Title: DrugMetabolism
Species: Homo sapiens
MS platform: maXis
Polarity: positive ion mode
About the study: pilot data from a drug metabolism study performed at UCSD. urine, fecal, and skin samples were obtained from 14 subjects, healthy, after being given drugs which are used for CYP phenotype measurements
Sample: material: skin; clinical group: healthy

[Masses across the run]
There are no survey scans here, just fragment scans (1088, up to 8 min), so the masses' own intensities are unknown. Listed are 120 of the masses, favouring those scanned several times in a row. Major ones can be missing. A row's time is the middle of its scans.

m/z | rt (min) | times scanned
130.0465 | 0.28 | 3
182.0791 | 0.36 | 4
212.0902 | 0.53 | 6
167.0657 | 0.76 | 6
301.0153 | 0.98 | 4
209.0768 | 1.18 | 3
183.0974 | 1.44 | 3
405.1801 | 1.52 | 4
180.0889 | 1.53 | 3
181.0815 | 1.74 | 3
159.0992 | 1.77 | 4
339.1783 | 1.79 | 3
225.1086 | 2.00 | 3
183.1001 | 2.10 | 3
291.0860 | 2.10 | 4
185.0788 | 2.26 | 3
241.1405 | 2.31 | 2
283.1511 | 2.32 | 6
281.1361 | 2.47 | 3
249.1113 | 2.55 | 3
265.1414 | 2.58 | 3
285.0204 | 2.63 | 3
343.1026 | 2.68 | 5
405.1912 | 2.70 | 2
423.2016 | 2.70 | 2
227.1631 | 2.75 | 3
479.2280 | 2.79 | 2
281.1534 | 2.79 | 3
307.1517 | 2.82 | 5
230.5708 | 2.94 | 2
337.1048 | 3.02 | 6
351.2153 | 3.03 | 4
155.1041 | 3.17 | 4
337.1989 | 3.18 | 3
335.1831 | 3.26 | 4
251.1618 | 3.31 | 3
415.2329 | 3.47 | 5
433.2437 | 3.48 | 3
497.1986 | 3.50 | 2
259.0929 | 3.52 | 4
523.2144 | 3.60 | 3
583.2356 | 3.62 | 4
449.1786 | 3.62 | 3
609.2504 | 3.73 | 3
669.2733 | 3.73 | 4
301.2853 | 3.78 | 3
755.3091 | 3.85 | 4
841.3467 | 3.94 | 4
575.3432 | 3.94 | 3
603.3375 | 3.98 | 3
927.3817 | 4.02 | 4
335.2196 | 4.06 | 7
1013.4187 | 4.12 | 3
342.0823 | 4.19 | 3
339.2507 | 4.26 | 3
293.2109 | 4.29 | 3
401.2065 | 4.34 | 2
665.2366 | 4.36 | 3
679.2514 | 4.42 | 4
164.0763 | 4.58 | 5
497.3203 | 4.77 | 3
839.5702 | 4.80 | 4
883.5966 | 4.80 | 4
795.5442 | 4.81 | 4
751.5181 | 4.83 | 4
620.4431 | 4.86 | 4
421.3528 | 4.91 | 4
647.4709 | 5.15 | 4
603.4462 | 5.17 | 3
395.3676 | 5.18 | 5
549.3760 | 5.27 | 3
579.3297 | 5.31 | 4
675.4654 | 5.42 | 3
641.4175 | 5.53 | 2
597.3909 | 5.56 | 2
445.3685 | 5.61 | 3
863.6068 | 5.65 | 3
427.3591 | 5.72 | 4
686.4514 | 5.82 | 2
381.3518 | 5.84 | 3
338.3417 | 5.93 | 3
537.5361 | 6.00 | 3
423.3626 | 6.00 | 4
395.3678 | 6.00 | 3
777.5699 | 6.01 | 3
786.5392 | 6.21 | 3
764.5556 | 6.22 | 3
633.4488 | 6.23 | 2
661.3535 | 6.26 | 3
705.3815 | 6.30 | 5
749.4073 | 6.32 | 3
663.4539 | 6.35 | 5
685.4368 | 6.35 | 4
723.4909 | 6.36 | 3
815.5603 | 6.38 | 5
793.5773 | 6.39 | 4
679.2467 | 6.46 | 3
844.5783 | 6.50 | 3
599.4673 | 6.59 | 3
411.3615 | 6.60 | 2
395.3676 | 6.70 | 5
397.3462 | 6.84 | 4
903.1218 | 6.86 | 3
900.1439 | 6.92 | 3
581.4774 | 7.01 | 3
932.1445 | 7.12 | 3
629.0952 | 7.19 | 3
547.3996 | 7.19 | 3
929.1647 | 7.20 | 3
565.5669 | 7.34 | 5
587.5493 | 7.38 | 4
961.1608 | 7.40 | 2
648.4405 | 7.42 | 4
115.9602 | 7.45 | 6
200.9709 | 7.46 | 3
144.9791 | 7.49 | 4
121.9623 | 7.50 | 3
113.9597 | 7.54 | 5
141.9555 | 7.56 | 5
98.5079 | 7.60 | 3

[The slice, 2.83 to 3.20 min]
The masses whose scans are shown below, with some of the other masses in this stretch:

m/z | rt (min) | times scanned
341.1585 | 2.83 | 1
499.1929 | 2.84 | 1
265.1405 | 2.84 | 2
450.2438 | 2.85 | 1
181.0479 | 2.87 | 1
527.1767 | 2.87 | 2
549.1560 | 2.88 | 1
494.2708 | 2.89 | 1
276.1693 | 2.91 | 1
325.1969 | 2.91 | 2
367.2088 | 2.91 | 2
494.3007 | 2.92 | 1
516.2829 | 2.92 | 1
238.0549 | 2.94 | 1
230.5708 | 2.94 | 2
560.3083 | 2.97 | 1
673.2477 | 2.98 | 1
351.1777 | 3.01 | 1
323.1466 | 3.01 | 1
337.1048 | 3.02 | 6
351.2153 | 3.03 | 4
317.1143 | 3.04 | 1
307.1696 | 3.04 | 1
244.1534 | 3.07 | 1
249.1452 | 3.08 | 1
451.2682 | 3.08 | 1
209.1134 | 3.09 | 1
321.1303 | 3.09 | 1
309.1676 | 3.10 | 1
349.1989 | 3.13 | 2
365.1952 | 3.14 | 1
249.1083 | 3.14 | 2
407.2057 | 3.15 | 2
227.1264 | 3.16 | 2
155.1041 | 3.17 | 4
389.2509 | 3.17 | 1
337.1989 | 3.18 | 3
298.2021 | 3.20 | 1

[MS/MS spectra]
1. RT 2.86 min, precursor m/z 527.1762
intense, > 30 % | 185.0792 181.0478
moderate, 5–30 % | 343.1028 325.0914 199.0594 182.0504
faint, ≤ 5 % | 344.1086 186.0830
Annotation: Tentatively COc1cc(C(=O)OCC2OC(Oc3cc(OC)c(OC)c(OC)c3)C(O)C(O)C2O)cc(OC)c1O or a related isomer (C24H30O13, [M+H]+). Class: Tannins.
Candidates for C24H30O13 [M+H]+, with the chance of each: COc1cc(C(=O)OCC2OC(Oc3cc(OC)c(OC)c(OC)c3)C(O)C(O)C2O)cc(OC)c1O: 0.12 | COc1cc(OC)c(OC2OC(COC(=O)c3cc(OC)c(O)c(OC)c3)C(O)C(O)C2O)c(OC)c1 (in silico): 0.04 | something else: 0.84
Annotated peaks: 181.0478: C9H9O4+ | 185.0792: C9H13O4+ | 199.0594: C9H11O5+ | 325.0914: C15H17O8+ | 343.1028: C15H19O9+

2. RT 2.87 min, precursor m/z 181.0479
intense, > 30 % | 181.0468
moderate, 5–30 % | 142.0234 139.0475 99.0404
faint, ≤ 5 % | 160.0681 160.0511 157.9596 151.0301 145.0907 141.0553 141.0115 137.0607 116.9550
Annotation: Best ion formula, uncertain: C9H9O4+. May be an in-source fragment.

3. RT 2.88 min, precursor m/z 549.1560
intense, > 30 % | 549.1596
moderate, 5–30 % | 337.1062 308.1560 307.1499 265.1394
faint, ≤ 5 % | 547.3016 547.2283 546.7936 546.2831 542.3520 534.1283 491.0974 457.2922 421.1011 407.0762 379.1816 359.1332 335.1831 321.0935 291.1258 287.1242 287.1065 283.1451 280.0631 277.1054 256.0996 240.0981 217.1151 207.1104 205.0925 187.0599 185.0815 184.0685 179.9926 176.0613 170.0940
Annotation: Appears at about the same time as scan 1, and together they fit one molecule, C24H30O13, as [M+H]+ there and [M+Na]+ here. The ion is then C24H30NaO13+.
Annotated peaks: 185.0815: C9H13O4+ | 187.0599: C8H11O5+ | 549.1596: C24H30NaO13+ precursor

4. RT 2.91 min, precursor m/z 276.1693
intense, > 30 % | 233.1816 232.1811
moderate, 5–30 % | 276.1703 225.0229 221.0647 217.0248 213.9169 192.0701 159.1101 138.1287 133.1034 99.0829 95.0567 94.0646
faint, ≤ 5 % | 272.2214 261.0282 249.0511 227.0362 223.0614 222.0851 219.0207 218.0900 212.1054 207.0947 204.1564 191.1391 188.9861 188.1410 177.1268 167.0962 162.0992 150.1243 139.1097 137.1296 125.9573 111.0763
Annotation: Ion formula C15H22N3O2+; adduct and structure open. This scan alone may not settle the call.
Candidates for C15H21N3O2 [M+H]+, with the chance of each: CCCCCc1cccn1C(Cc1cnc[nH]1)C(=O)O (in silico): 0.10 | something else: 0.90
Annotated peaks: 94.0646: C6H8N+ | 138.1287: C9H16N+ | 150.1243: C5H16N3O2+ | 218.0900: C11H12N3O2+ | 232.1811: C14H22N3+ | 276.1703: C15H22N3O2+ precursor

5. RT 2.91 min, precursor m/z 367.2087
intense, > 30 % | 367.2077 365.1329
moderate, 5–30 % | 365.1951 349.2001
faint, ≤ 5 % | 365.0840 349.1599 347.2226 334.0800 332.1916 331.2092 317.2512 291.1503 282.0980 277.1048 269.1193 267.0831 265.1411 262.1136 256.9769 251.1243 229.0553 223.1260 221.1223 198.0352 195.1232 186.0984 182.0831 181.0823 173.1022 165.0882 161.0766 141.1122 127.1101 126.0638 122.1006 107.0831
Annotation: Best ion formula, uncertain: C20H31O6+. This scan alone may not settle the call.

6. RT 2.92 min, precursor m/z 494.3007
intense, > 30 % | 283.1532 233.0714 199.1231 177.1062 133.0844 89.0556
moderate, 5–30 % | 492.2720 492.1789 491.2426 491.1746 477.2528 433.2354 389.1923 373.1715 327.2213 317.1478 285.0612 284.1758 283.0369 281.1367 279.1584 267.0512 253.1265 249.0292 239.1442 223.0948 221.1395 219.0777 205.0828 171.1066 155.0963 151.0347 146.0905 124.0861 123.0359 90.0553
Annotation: Low-mass fragments fit 146.0905 C5H12N3O2+, 90.0553 C3H8NO2+.

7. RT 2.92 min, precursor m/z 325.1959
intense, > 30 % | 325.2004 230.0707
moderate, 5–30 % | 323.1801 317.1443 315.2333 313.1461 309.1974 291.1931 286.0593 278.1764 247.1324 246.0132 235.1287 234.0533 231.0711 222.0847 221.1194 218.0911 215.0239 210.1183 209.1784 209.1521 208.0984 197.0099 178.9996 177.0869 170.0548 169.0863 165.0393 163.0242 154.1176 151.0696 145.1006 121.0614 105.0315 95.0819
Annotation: Best ion formula, uncertain: C16H30NaO5+. This scan alone may not settle the call.

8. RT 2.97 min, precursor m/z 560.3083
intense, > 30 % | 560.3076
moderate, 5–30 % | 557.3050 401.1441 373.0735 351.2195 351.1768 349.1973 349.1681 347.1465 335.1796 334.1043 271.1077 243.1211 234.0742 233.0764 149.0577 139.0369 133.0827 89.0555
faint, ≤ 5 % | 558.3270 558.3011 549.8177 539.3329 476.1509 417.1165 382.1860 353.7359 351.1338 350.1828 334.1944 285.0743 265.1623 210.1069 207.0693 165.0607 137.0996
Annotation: Best ion formula, uncertain: C27H46NO11+. This scan alone may not settle the call.

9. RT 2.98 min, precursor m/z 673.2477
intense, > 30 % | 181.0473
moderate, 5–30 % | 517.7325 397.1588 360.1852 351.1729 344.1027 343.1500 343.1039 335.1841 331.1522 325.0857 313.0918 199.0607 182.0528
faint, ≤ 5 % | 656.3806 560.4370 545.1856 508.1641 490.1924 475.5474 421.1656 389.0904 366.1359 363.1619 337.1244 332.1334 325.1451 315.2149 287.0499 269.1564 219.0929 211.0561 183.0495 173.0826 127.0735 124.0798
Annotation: C34H41O14+; most likely C34H40O14 as [M+H]+. No structure assigned. Class: Tannins. This scan alone may not settle the call.
Annotated peaks: 127.0735: C7H11O2+ | 181.0473: C9H9O4+ | 199.0607: C9H11O5+ | 269.1564: C11H25O7+ | 313.0918: C14H17O8+ | 325.0857: C22H13O3+ | 331.1522: C19H23O5+ | 335.1841: C19H27O5+ | 343.1039: C15H19O9+ | 351.1729: C26H23O+ | 363.1619: C16H27O9+ | 389.0904: C12H21O14+ | 397.1588: C23H25O6+

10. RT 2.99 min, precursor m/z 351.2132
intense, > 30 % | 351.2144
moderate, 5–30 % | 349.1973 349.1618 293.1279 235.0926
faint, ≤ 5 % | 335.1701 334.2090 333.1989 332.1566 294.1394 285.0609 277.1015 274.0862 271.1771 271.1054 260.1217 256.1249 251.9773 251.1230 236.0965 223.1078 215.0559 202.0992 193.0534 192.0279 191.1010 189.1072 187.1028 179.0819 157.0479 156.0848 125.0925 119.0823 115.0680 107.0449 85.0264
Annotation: Best ion formula, uncertain: C20H31O5+. This scan alone may not settle the call.

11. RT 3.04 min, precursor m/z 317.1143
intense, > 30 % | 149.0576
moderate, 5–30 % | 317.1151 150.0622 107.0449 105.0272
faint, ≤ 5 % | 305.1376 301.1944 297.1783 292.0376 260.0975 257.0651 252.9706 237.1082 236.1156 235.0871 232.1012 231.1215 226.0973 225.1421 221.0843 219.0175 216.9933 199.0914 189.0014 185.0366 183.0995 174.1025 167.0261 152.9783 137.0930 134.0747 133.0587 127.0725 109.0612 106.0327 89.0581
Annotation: C19H18NaO3+; most likely C19H18O3 as [M+Na]+. No structure assigned. This ion alone may not settle the call.
Annotated peaks: 107.0449: C5H8NaO+ | 317.1151: C19H18NaO3+ precursor

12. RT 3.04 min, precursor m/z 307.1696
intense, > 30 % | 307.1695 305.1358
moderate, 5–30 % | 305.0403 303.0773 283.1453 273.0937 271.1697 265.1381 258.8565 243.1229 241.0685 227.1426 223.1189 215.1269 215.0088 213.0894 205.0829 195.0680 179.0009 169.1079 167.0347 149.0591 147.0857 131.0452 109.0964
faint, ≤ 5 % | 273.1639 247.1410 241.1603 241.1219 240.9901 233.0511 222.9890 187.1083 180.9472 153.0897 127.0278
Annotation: Ion formula C21H23O2+; adduct and structure open. This scan alone may not settle the call. Some main peaks are unassigned, so the spectrum may be mixed.

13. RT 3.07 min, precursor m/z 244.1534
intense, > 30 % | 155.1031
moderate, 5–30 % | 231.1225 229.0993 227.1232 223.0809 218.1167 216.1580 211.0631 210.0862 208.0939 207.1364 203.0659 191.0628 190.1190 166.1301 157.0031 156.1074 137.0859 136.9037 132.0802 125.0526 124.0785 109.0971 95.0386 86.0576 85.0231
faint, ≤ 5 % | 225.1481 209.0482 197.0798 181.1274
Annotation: Best ion formula, uncertain: C12H22NO4+. This scan alone may not settle the call. Some main peaks are unassigned, so the spectrum may be mixed.

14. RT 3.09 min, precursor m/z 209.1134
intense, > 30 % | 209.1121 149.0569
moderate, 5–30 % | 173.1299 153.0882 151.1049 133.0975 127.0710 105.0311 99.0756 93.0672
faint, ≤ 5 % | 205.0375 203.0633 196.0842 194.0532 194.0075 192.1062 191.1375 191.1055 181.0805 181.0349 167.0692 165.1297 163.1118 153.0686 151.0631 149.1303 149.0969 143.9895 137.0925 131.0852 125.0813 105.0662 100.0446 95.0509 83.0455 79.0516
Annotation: Best ion formula, uncertain: C10H18NaO3+. This scan alone may not settle the call.
Annotated peaks: 83.0455: C3H8NaO+ | 105.0311: C5H6NaO+ | 127.0710: C5H12NaO2+ | 131.0852: C10H11+ | 137.0925: C7H14NaO+ | 149.0569: C7H10NaO2+ | 149.0969: C10H13O+ | 153.0882: C7H14NaO2+ | 209.1121: C10H18NaO3+ precursor

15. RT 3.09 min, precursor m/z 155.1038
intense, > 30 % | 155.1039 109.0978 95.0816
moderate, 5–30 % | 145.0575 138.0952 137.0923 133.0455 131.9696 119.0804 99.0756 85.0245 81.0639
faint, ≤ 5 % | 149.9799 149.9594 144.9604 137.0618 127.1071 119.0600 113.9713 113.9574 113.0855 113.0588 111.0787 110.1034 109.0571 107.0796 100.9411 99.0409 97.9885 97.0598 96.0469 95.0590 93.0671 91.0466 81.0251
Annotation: Formula candidates: C7H16NaO2+ 0.11. Losses from the precursor: H2O to 137.0923, CH2O2 to 109.0978, C2H4O2 to 95.0816.

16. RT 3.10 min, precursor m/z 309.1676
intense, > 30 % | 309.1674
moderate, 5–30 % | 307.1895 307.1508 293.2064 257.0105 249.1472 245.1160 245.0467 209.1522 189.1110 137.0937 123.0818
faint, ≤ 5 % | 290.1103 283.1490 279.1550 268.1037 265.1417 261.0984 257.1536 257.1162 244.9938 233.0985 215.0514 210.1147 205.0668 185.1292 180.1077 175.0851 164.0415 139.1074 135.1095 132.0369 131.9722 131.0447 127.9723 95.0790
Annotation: Best ion formula, uncertain: C17H25O5+. This spectrum alone may not be enough to confirm it.

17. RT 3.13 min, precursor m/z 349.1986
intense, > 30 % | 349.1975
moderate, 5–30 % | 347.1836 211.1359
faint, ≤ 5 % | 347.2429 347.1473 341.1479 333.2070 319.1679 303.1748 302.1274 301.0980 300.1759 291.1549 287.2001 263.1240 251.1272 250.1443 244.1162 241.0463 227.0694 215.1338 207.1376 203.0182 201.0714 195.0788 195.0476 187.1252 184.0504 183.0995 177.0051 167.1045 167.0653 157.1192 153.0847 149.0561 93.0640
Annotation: Ion formula C20H29O5+; adduct and structure open. This scan alone may not settle the call.

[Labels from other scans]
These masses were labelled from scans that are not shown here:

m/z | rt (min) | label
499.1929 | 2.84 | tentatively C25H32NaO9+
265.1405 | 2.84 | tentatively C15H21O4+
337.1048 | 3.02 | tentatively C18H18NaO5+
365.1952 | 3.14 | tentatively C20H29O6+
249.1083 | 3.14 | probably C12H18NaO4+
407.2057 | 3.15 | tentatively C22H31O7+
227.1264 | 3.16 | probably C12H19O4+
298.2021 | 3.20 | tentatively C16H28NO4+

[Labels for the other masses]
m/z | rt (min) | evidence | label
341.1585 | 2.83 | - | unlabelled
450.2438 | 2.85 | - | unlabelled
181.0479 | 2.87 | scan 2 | tentatively C9H9O4+
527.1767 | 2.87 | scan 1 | tentatively COc1cc(C(=O)OCC2OC(Oc3cc(OC)c(OC)c(OC)c3)C(O)C(O)C2O)cc(OC)c1O or an isomer, C24H30O13 [M+H]+
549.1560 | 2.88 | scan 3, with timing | probably [M+Na]+ of the molecule that gives 527.1767 (C24H30O13)
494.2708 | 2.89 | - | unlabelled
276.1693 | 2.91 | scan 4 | probably C15H22N3O2+
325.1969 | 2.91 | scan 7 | tentatively C16H30NaO5+
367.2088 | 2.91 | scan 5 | tentatively C20H31O6+
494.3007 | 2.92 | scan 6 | unlabelled
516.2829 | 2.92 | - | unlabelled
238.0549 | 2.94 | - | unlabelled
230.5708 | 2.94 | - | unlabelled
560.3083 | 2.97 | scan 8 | tentatively C27H46NO11+
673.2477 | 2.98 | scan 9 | probably C34H40O14 [M+H]+
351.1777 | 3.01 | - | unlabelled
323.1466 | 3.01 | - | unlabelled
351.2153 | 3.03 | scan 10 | tentatively C20H31O5+
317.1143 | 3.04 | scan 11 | probably C19H18O3 [M+Na]+
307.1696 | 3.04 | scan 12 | probably C21H23O2+ (the spectrum may be mixed)
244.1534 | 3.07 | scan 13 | tentatively C12H22NO4+ (the spectrum may be mixed)
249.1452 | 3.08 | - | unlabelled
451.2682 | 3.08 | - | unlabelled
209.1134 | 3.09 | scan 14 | tentatively C10H18NaO3+
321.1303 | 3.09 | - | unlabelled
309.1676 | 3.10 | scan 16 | tentatively C17H25O5+
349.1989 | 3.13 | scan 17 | probably C20H29O5+
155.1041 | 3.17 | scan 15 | unlabelled
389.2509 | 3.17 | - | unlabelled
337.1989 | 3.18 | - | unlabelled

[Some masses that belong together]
- At 2.87 min, 2 masses probably come from one molecule, tentatively COc1cc(C(=O)OCC2OC(Oc3cc(OC)c(OC)c(OC)c3)C(O)C(O)C2O)cc(OC)c1O or an isomer (C24H30O13): 527.1767 [M+H]+ and 549.1560 [M+Na]+.